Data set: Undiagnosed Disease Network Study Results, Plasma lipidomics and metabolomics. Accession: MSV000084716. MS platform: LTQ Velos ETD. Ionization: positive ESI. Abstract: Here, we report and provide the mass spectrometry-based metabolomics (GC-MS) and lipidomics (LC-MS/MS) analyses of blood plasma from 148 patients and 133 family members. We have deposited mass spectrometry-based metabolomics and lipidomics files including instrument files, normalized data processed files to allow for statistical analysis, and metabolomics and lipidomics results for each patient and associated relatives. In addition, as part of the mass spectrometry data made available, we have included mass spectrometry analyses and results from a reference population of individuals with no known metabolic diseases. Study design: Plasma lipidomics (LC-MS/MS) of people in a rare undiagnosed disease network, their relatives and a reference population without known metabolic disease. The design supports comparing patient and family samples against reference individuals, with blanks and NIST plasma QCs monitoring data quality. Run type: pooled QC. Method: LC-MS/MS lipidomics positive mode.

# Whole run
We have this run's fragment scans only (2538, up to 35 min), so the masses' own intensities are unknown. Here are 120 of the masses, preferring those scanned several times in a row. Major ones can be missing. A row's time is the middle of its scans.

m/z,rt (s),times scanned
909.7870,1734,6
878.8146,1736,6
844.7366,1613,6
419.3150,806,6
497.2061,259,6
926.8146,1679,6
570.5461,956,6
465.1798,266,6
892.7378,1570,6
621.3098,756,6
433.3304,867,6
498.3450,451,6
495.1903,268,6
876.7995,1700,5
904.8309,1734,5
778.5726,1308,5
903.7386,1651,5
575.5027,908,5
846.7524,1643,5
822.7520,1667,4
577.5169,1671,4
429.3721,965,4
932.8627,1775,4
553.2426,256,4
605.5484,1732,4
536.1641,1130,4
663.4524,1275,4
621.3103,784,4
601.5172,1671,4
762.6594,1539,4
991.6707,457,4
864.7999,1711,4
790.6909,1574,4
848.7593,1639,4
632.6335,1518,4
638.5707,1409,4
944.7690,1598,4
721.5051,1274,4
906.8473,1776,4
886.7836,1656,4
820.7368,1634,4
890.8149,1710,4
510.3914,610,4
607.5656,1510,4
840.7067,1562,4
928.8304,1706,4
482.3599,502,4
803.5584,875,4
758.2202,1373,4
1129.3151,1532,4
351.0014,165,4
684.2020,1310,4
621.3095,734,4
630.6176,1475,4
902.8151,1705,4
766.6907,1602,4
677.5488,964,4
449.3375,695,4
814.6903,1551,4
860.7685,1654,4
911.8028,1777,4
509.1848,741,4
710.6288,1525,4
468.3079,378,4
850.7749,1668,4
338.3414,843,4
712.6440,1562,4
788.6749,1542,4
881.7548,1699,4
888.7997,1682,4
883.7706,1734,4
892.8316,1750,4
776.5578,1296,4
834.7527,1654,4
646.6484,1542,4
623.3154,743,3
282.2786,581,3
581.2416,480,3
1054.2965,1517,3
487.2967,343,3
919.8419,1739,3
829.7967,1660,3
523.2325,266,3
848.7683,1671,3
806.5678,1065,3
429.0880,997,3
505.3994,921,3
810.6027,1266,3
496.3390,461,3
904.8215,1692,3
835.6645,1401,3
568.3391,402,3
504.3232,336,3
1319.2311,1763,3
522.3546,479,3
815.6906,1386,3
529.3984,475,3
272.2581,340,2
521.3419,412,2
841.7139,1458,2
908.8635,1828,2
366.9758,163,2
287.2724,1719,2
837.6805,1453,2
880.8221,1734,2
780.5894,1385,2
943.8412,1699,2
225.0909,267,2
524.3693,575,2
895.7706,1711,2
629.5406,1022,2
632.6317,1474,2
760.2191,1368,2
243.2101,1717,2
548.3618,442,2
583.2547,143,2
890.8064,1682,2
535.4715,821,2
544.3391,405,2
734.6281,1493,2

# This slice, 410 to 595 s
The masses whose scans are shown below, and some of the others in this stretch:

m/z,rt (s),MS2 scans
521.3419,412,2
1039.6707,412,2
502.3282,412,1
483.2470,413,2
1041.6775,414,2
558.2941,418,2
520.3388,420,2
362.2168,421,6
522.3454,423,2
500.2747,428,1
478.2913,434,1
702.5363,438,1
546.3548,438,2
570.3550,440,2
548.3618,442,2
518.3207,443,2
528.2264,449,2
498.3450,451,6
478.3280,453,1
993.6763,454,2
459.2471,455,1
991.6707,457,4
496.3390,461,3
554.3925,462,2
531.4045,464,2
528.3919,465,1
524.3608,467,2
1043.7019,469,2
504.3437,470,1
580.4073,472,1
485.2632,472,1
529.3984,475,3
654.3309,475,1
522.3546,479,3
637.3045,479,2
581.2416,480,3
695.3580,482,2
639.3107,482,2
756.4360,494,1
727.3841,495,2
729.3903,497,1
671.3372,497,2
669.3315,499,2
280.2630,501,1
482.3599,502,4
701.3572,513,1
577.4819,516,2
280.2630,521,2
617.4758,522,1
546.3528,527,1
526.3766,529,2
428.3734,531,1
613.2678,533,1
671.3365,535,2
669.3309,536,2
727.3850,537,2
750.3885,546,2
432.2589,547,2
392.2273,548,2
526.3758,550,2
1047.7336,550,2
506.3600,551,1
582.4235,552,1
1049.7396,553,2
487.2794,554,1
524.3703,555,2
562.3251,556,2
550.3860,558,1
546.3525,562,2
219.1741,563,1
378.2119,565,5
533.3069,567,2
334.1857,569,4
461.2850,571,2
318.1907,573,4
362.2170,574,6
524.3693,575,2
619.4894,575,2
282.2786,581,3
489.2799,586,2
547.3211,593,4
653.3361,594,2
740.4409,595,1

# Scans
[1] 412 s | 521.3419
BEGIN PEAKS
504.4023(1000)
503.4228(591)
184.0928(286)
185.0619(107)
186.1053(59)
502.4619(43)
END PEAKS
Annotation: The ion is C26H51NO7P+. What was isolated is the M+1 isotope of that ion.

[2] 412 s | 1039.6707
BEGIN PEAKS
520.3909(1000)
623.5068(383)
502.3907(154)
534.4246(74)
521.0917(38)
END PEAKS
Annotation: Ion formula probably C52H101N2O14P2+. This scan alone may not settle the call. Much of the strong signal is not assigned to this ion.

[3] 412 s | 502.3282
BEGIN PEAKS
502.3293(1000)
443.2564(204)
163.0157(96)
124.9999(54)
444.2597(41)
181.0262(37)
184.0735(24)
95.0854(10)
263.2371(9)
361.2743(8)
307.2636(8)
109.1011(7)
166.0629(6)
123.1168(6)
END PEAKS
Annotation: Probably LPC O-18:4, C26H48NO6P, as [M+H]+. Confidence 0.87.
Peak assignments: m/z 95.0854 C7H11+ | m/z 124.9999 C2H6O4P+ | m/z 163.0157 C5H8O4P+ | m/z 181.0262 C5H10O5P+ | m/z 184.0735 C5H15NO4P+ | m/z 263.2371 C18H31O+ | m/z 443.2564 C23H40O6P+ (loss of C3H9N) | m/z 502.3293 precursor

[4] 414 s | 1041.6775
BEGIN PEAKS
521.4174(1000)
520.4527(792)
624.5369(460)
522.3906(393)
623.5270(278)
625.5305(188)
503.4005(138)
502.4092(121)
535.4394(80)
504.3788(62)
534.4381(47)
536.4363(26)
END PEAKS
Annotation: Ion formula probably C52H101N2O14P2+. What was isolated is the M+2 isotope of that ion.

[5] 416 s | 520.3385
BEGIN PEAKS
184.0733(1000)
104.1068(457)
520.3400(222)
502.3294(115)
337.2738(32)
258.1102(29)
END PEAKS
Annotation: [M+H]+ of LPC 18:2, C26H50NO7P (rule-based lipid annotation). The chain is known only by its carbons and double bonds.
Peak assignments: m/z 104.1068 C5H14NO+ | m/z 184.0733 C5H15NO4P+ | m/z 502.3294 C26H49NO6P+ (loss of H2O) | m/z 520.3400 precursor

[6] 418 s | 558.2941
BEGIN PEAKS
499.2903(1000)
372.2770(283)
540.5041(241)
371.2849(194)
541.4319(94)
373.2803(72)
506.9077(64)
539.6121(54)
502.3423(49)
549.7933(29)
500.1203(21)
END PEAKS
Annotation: Appears at about the same time as scan 5, and together they fit one molecule, C26H50NO7P, as [M+H]+ there and [M+K]+ here. So this ion is probably C26H50KNO7P+.

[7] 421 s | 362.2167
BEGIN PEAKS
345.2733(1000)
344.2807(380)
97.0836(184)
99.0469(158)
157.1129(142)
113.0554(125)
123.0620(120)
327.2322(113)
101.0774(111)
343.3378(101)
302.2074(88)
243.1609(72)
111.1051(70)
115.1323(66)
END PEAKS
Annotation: The ion is C17H32NO7+. This scan alone may not settle the call.

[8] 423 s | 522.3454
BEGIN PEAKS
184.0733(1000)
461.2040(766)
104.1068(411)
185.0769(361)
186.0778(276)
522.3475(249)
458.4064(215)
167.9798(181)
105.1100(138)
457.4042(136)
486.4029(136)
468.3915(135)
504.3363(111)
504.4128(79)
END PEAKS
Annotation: Ion formula probably C26H51NO7P+. What was isolated is the M+2 isotope of that ion.

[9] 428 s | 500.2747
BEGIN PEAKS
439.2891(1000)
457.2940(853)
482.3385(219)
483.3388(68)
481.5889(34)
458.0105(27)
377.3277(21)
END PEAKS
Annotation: The ion is C23H44NNaO7P+. This scan alone may not settle the call.

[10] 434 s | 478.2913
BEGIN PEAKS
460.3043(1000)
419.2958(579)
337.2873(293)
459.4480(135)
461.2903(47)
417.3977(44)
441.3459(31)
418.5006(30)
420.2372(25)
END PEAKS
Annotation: The ion is C23H45NO7P+. This scan alone may not settle the call.

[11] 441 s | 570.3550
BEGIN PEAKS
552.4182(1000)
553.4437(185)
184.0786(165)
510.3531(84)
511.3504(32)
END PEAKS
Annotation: The ion is C30H53NO7P+. This scan alone may not settle the call. Much of the strong signal is not assigned to this ion.

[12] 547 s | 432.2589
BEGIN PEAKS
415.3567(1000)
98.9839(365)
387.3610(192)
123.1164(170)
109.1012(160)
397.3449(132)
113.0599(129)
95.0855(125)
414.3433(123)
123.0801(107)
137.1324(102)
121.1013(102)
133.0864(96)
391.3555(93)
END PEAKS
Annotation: Low-mass fragments fit 137.1324 C10H17+, 133.0864 C6H13O3+, 123.1164 C9H15+, 123.0801 C8H11O+, 121.1013 C9H13+, 113.0599 C6H9O2+, 109.1012 C8H13+, 95.0855 C7H11+. No formula scored well. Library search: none.

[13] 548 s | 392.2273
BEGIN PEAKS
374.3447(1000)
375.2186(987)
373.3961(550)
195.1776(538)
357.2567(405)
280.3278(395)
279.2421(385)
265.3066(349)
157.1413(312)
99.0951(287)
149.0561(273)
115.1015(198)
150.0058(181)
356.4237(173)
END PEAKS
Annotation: Ion formula probably C18H34NO8+. This scan alone may not settle the call.

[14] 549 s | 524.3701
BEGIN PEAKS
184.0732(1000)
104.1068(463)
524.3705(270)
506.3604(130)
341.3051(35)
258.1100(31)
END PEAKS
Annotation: [M+H]+ of LPC 18:0, C26H54NO7P (rule-based lipid annotation).
Peak assignments: m/z 104.1068 C5H14NO+ | m/z 184.0732 C5H15NO4P+ | m/z 506.3604 C26H53NO6P+ (loss of H2O) | m/z 524.3705 precursor

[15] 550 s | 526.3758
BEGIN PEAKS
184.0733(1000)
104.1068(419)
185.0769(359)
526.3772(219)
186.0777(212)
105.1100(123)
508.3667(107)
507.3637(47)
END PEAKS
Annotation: Ion formula probably C26H55NO7P+. Confidence 0.87. Class: Glycerophospholipids. What was isolated is the M+2 isotope of that ion.

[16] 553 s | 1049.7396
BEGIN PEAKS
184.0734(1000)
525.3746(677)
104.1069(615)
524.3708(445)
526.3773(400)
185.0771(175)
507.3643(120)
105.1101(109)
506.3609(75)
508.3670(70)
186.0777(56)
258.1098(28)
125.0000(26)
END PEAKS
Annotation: The ion is C52H109N2O14P2+. What was isolated is the M+2 isotope of that ion.

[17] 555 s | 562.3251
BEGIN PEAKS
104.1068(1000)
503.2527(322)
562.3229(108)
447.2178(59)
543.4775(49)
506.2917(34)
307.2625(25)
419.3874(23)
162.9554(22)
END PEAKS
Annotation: Elutes with scan 14, and the two masses fit one molecule, C26H54NO7P, as [M+H]+ there and [M+K]+ here. A weak lead: LPC 18:0, C26H54NO7P, [M+K]+. Confidence 0.68.
Peak assignments: m/z 104.1068 C5H14NO+ | m/z 503.2527 C23H45KO7P+ (loss of C3H9N) | m/z 562.3229 precursor

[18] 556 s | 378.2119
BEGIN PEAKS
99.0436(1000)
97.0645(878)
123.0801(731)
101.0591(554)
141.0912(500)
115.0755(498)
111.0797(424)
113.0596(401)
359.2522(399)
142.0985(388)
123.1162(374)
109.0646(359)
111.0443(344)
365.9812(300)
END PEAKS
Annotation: Ion formula probably C17H32NO8+. The call may need more than this one scan. Confidence 0.64.
Peak assignments: m/z 97.0645 C6H9O+ | m/z 99.0436 C5H7O2+ | m/z 101.0591 C5H9O2+ | m/z 109.0646 C7H9O+ | m/z 111.0443 C6H7O2+ | m/z 111.0797 C7H11O+ | m/z 113.0596 C6H9O2+ | m/z 115.0755 C6H11O2+ | m/z 123.0801 C8H11O+ | m/z 123.1162 C9H15+ | m/z 141.0912 C8H13O2+

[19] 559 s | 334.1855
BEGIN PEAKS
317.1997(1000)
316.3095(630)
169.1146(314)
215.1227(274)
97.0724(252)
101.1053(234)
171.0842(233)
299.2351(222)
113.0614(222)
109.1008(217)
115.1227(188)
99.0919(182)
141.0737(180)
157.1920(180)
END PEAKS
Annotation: Low-mass fragments fit 115.1227 C6H15N2+, 109.1008 C8H13+, 99.0919 C5H11N2+. No formula scored well. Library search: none.

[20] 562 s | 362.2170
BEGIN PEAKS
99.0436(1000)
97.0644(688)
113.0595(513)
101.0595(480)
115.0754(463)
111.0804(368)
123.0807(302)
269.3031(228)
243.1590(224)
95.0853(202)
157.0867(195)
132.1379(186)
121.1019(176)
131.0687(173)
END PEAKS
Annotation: Likely formula C17H28O7 ([M+NH4]+, ion C17H32NO7+). Confidence 0.79.
Peak assignments: m/z 95.0853 C7H11+ | m/z 97.0644 C6H9O+ | m/z 99.0436 C5H7O2+ | m/z 101.0595 C5H9O2+ | m/z 111.0804 C7H11O+ | m/z 113.0595 C6H9O2+ | m/z 115.0754 C6H11O2+ | m/z 121.1019 C9H13+ | m/z 123.0807 C8H11O+ | m/z 157.0867 C8H13O3+ | m/z 243.1590 C13H23O4+

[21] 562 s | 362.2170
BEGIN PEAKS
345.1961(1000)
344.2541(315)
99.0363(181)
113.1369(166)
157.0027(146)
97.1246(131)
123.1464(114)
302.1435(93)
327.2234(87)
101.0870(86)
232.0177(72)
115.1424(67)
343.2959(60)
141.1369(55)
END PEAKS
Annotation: The ion is C17H32NO7+. This scan alone may not settle the call.

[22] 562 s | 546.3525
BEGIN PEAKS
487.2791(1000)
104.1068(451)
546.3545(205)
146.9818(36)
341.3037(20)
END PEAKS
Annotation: Probably LPC 18:0, C26H54NO7P, as [M+Na]+. Confidence 0.70.
Peak assignments: m/z 104.1068 C5H14NO+ | m/z 487.2791 C23H45NaO7P+ (loss of C3H9N) | m/z 546.3545 precursor

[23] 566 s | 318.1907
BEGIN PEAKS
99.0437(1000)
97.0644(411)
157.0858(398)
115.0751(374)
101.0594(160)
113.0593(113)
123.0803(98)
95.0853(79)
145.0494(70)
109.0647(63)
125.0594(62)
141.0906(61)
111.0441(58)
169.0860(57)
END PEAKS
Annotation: Likely formula C15H24O6 ([M+NH4]+, ion C15H28NO6+). Confidence 0.88.
Peak assignments: m/z 95.0853 C7H11+ | m/z 97.0644 C6H9O+ | m/z 99.0437 C5H7O2+ | m/z 101.0594 C5H9O2+ | m/z 109.0647 C7H9O+ | m/z 111.0441 C6H7O2+ | m/z 113.0593 C6H9O2+ | m/z 115.0751 C6H11O2+ | m/z 123.0803 C8H11O+ | m/z 125.0594 C7H9O2+ | m/z 141.0906 C8H13O2+ | m/z 145.0494 C6H9O4+ | m/z 157.0858 C8H13O3+ | m/z 169.0860 C9H13O3+
Ranked candidates for C15H24O6 [M+NH4]+: CC=COC1C(C2COC(C)(C)O2)OC2OC(C)(C)OC21: 11% | not listed: 89%

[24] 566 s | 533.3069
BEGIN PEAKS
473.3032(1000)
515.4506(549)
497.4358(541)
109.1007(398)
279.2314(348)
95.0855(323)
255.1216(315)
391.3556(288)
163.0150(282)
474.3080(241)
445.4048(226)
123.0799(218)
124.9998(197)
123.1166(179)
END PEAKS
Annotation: Ion formula probably C28H46NaO8+. This scan alone may not settle the call. Confidence 0.79.
Peak assignments: m/z 95.0855 C7H11+ | m/z 109.1007 C8H13+ | m/z 123.0799 C8H11O+ | m/z 123.1166 C9H15+ | m/z 255.1216 C13H19O5+ | m/z 279.2314 C18H31O2+

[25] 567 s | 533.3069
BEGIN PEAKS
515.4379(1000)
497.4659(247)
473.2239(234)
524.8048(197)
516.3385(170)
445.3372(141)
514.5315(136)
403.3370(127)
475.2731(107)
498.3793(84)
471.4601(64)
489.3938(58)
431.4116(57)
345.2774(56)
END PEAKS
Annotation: Ion formula probably C28H46NaO8+. This scan alone may not settle the call.

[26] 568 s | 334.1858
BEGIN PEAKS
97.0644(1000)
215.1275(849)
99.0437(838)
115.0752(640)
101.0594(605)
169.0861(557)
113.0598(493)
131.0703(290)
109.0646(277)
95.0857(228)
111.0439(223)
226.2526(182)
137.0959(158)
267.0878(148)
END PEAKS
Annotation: Ion formula probably C15H28NO7+. The call may need more than this one scan. Confidence 0.79.
Peak assignments: m/z 95.0857 C7H11+ | m/z 97.0644 C6H9O+ | m/z 99.0437 C5H7O2+ | m/z 101.0594 C5H9O2+ | m/z 109.0646 C7H9O+ | m/z 111.0439 C6H7O2+ | m/z 113.0598 C6H9O2+ | m/z 115.0752 C6H11O2+ | m/z 131.0703 C6H11O3+ | m/z 137.0959 C9H13O+ | m/z 169.0861 C9H13O3+ | m/z 215.1275 C11H19O4+

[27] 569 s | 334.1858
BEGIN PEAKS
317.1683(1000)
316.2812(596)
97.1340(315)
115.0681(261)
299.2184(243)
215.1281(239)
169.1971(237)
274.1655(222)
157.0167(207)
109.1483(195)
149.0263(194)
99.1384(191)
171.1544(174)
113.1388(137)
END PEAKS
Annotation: Precursor loses C2H4O2 to 274.1655. No formula scored well. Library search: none.

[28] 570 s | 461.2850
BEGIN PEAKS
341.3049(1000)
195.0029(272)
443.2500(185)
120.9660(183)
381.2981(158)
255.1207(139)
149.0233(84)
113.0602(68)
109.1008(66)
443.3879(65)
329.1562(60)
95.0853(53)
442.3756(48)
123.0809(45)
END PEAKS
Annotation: Low-mass fragments fit 113.0602 C6H9O2+, 109.1008 C8H13+, 95.0853 C7H11+. Formula candidates: C22H41N2O8+ 0.21. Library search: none.

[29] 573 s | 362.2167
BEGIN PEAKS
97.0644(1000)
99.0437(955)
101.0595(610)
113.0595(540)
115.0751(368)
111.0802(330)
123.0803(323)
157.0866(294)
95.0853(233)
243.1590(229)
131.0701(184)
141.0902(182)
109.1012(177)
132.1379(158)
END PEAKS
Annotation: Likely formula C17H28O7 ([M+NH4]+, ion C17H32NO7+). Confidence 0.79.
Peak assignments: m/z 95.0853 C7H11+ | m/z 97.0644 C6H9O+ | m/z 99.0437 C5H7O2+ | m/z 101.0595 C5H9O2+ | m/z 109.1012 C8H13+ | m/z 111.0802 C7H11O+ | m/z 113.0595 C6H9O2+ | m/z 115.0751 C6H11O2+ | m/z 123.0803 C8H11O+ | m/z 131.0701 C6H11O3+ | m/z 141.0902 C8H13O2+ | m/z 157.0866 C8H13O3+ | m/z 243.1590 C13H23O4+

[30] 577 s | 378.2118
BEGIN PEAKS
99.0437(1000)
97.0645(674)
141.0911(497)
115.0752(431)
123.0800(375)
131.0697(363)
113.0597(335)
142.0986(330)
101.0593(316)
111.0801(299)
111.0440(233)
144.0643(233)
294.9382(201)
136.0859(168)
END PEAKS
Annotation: Ion formula probably C17H32NO8+. The call may need more than this one scan. Confidence 0.67.
Peak assignments: m/z 97.0645 C6H9O+ | m/z 99.0437 C5H7O2+ | m/z 101.0593 C5H9O2+ | m/z 111.0440 C6H7O2+ | m/z 111.0801 C7H11O+ | m/z 113.0597 C6H9O2+ | m/z 115.0752 C6H11O2+ | m/z 123.0800 C8H11O+ | m/z 131.0697 C6H11O3+ | m/z 141.0911 C8H13O2+

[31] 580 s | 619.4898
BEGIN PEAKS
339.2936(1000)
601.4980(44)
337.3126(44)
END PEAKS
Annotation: Ion formula probably C36H68NaO6+. This scan alone may not settle the call.

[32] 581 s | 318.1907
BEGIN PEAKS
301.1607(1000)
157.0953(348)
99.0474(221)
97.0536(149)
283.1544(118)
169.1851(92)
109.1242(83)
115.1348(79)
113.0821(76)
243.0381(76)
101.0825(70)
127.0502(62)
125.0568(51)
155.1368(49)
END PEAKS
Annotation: Ion formula probably C15H28NO6+. This scan alone may not settle the call.

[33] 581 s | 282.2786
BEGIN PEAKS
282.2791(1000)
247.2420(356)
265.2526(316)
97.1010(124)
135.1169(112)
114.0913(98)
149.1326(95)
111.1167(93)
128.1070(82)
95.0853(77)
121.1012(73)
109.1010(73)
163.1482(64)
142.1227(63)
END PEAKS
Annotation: A weak lead: FA 18:1 amide, C18H35NO, [M+H]+. Confidence 0.53.
Peak assignments: m/z 95.0853 C7H11+ | m/z 97.1010 C7H13+ | m/z 109.1010 C8H13+ | m/z 111.1167 C8H15+ | m/z 114.0913 C6H12NO+ | m/z 121.1012 C9H13+ | m/z 128.1070 C7H14NO+ | m/z 135.1169 C10H15+ | m/z 142.1227 C8H16NO+ | m/z 149.1326 C11H17+ | m/z 247.2420 C18H31+ (loss of H2O + NH3) | m/z 265.2526 C18H33O+ (loss of NH3) | m/z 282.2791 precursor

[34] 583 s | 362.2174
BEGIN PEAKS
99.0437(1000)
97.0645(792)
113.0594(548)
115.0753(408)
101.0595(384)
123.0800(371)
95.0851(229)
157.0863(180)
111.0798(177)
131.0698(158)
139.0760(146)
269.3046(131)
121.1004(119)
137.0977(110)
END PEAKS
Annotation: Likely formula C17H28O7 ([M+NH4]+, ion C17H32NO7+). Confidence 0.78.
Peak assignments: m/z 95.0851 C7H11+ | m/z 97.0645 C6H9O+ | m/z 99.0437 C5H7O2+ | m/z 101.0595 C5H9O2+ | m/z 111.0798 C7H11O+ | m/z 113.0594 C6H9O2+ | m/z 115.0753 C6H11O2+ | m/z 121.1004 C9H13+ | m/z 123.0800 C8H11O+ | m/z 131.0698 C6H11O3+ | m/z 139.0760 C8H11O2+ | m/z 157.0863 C8H13O3+

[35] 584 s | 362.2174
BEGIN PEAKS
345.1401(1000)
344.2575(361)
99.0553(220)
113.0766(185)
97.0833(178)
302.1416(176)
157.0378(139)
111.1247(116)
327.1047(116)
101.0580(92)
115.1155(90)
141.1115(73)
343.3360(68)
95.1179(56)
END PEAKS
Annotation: The ion is C17H32NO7+. This scan alone may not settle the call.

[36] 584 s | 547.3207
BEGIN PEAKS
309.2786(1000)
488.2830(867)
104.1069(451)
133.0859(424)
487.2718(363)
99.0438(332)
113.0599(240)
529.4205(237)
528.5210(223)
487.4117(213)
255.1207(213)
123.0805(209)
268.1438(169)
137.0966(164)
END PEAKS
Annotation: Low-mass fragments fit 137.0966 C9H13O+, 133.0859 C6H13O3+, 123.0805 C8H11O+, 113.0599 C6H9O2+, 104.1069 C5H14NO+, 99.0438 C5H7O2+. Possible markers: 133.0859 (polyethylene glycol unit), 104.1069 (choline). No formula scored well. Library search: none.

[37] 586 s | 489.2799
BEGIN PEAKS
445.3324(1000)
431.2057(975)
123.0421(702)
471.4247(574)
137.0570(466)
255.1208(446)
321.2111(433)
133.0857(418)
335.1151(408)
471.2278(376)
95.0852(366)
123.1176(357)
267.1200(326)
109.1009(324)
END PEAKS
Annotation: Low-mass fragments fit 133.0857 C6H13O3+, 109.1009 C8H13+, 95.0852 C7H11+. Possible markers: 133.0857 (polyethylene glycol unit). No formula scored well. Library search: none.

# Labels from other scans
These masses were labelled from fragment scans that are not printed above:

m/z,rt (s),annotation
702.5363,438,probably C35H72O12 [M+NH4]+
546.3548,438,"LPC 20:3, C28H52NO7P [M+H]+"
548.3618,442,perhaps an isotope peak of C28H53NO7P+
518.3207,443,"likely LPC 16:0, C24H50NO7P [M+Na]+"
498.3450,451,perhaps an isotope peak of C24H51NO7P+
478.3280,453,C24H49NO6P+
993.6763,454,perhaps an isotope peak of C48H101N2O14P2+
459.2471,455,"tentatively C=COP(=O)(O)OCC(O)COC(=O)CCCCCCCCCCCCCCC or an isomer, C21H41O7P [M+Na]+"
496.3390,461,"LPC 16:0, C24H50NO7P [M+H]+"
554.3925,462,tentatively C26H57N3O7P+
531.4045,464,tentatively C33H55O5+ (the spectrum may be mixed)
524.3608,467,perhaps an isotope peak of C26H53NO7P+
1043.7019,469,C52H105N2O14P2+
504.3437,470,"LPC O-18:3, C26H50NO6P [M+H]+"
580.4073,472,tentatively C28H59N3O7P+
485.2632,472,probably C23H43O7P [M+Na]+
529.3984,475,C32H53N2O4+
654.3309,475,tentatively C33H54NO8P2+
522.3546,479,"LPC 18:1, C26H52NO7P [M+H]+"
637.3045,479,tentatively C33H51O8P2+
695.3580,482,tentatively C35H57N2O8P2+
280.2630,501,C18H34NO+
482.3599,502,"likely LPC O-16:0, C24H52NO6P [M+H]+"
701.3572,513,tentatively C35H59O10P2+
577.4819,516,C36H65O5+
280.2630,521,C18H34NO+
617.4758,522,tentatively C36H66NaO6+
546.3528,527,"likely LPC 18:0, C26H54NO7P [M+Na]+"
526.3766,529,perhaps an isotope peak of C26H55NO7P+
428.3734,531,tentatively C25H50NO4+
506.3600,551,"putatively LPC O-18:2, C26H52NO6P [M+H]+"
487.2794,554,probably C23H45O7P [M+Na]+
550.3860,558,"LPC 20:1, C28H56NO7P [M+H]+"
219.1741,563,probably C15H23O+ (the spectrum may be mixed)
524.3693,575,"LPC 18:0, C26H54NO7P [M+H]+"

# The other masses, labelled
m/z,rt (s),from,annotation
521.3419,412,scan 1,perhaps an isotope peak of C26H51NO7P+
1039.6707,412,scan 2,tentatively C52H101N2O14P2+ (the spectrum may be mixed)
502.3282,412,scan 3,"likely LPC O-18:4, C26H48NO6P [M+H]+"
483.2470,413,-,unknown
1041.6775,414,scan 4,perhaps an isotope peak of C52H101N2O14P2+
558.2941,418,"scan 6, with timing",probably [M+K]+ of the molecule that gives 520.3388 (LPC 18:2)
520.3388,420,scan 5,"LPC 18:2, C26H50NO7P [M+H]+"
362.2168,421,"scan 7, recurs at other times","probably C17H32NO7+ (perhaps background, or a peak's tail)"
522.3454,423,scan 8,perhaps an isotope peak of C26H51NO7P+
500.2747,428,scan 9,probably C23H44NNaO7P+
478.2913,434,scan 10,probably C23H45NO7P+
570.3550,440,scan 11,probably C30H53NO7P+ (the spectrum may be mixed)
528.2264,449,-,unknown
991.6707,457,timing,probably [2M+H]+ of the molecule that gives 496.3390 (LPC 16:0)
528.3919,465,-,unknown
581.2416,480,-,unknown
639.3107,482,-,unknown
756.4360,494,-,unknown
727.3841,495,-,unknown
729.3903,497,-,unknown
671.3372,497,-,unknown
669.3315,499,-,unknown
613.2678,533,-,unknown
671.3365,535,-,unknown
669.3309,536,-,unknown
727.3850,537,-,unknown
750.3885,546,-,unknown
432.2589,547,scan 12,unknown
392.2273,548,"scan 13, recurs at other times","tentatively C18H34NO8+ (perhaps background, or a peak's tail)"
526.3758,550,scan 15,perhaps an isotope peak of C26H55NO7P+
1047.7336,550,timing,probably [2M+H]+ of the molecule that gives 524.3703 (LPC 18:0)
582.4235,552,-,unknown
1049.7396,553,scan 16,perhaps an isotope peak of C52H109N2O14P2+
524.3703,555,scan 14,"LPC 18:0, C26H54NO7P [M+H]+"
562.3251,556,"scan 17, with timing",probably [M+K]+ of the molecule that gives 524.3703 (LPC 18:0)
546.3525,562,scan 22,"likely LPC 18:0, C26H54NO7P [M+Na]+"
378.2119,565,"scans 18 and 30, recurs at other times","tentatively C17H32NO8+ (perhaps background, or a peak's tail)"
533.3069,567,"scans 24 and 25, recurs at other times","tentatively C28H46NaO8+ (perhaps background, or a peak's tail)"
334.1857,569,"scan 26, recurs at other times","tentatively C15H28NO7+ (perhaps background, or a peak's tail)"
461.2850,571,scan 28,unknown
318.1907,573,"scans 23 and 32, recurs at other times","probably C15H24O6 [M+NH4]+ (perhaps background, or a peak's tail)"
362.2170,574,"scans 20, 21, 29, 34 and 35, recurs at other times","probably C17H28O7 [M+NH4]+ (perhaps background, or a peak's tail)"
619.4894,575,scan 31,tentatively C36H68NaO6+
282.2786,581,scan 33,"tentatively FA 18:1 amide, C18H35NO [M+H]+, usually a lab contaminant"
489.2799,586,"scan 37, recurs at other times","unknown (perhaps background, or a peak's tail)"
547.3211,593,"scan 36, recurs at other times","unknown (perhaps background, or a peak's tail)"
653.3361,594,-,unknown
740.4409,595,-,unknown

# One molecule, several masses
- At 420 s, 2 masses probably come from one molecule, LPC 18:2 (C26H50NO7P): 520.3388 [M+H]+ and 558.2941 [M+K]+.
- At 461 s, 2 masses probably come from one molecule, LPC 16:0 (C24H50NO7P): 496.3390 [M+H]+ and 991.6707 [2M+H]+.
- At 555 s, 3 masses probably come from one molecule, LPC 18:0 (C26H54NO7P): 524.3703 [M+H]+, 562.3251 [M+K]+ and 1047.7336 [2M+H]+.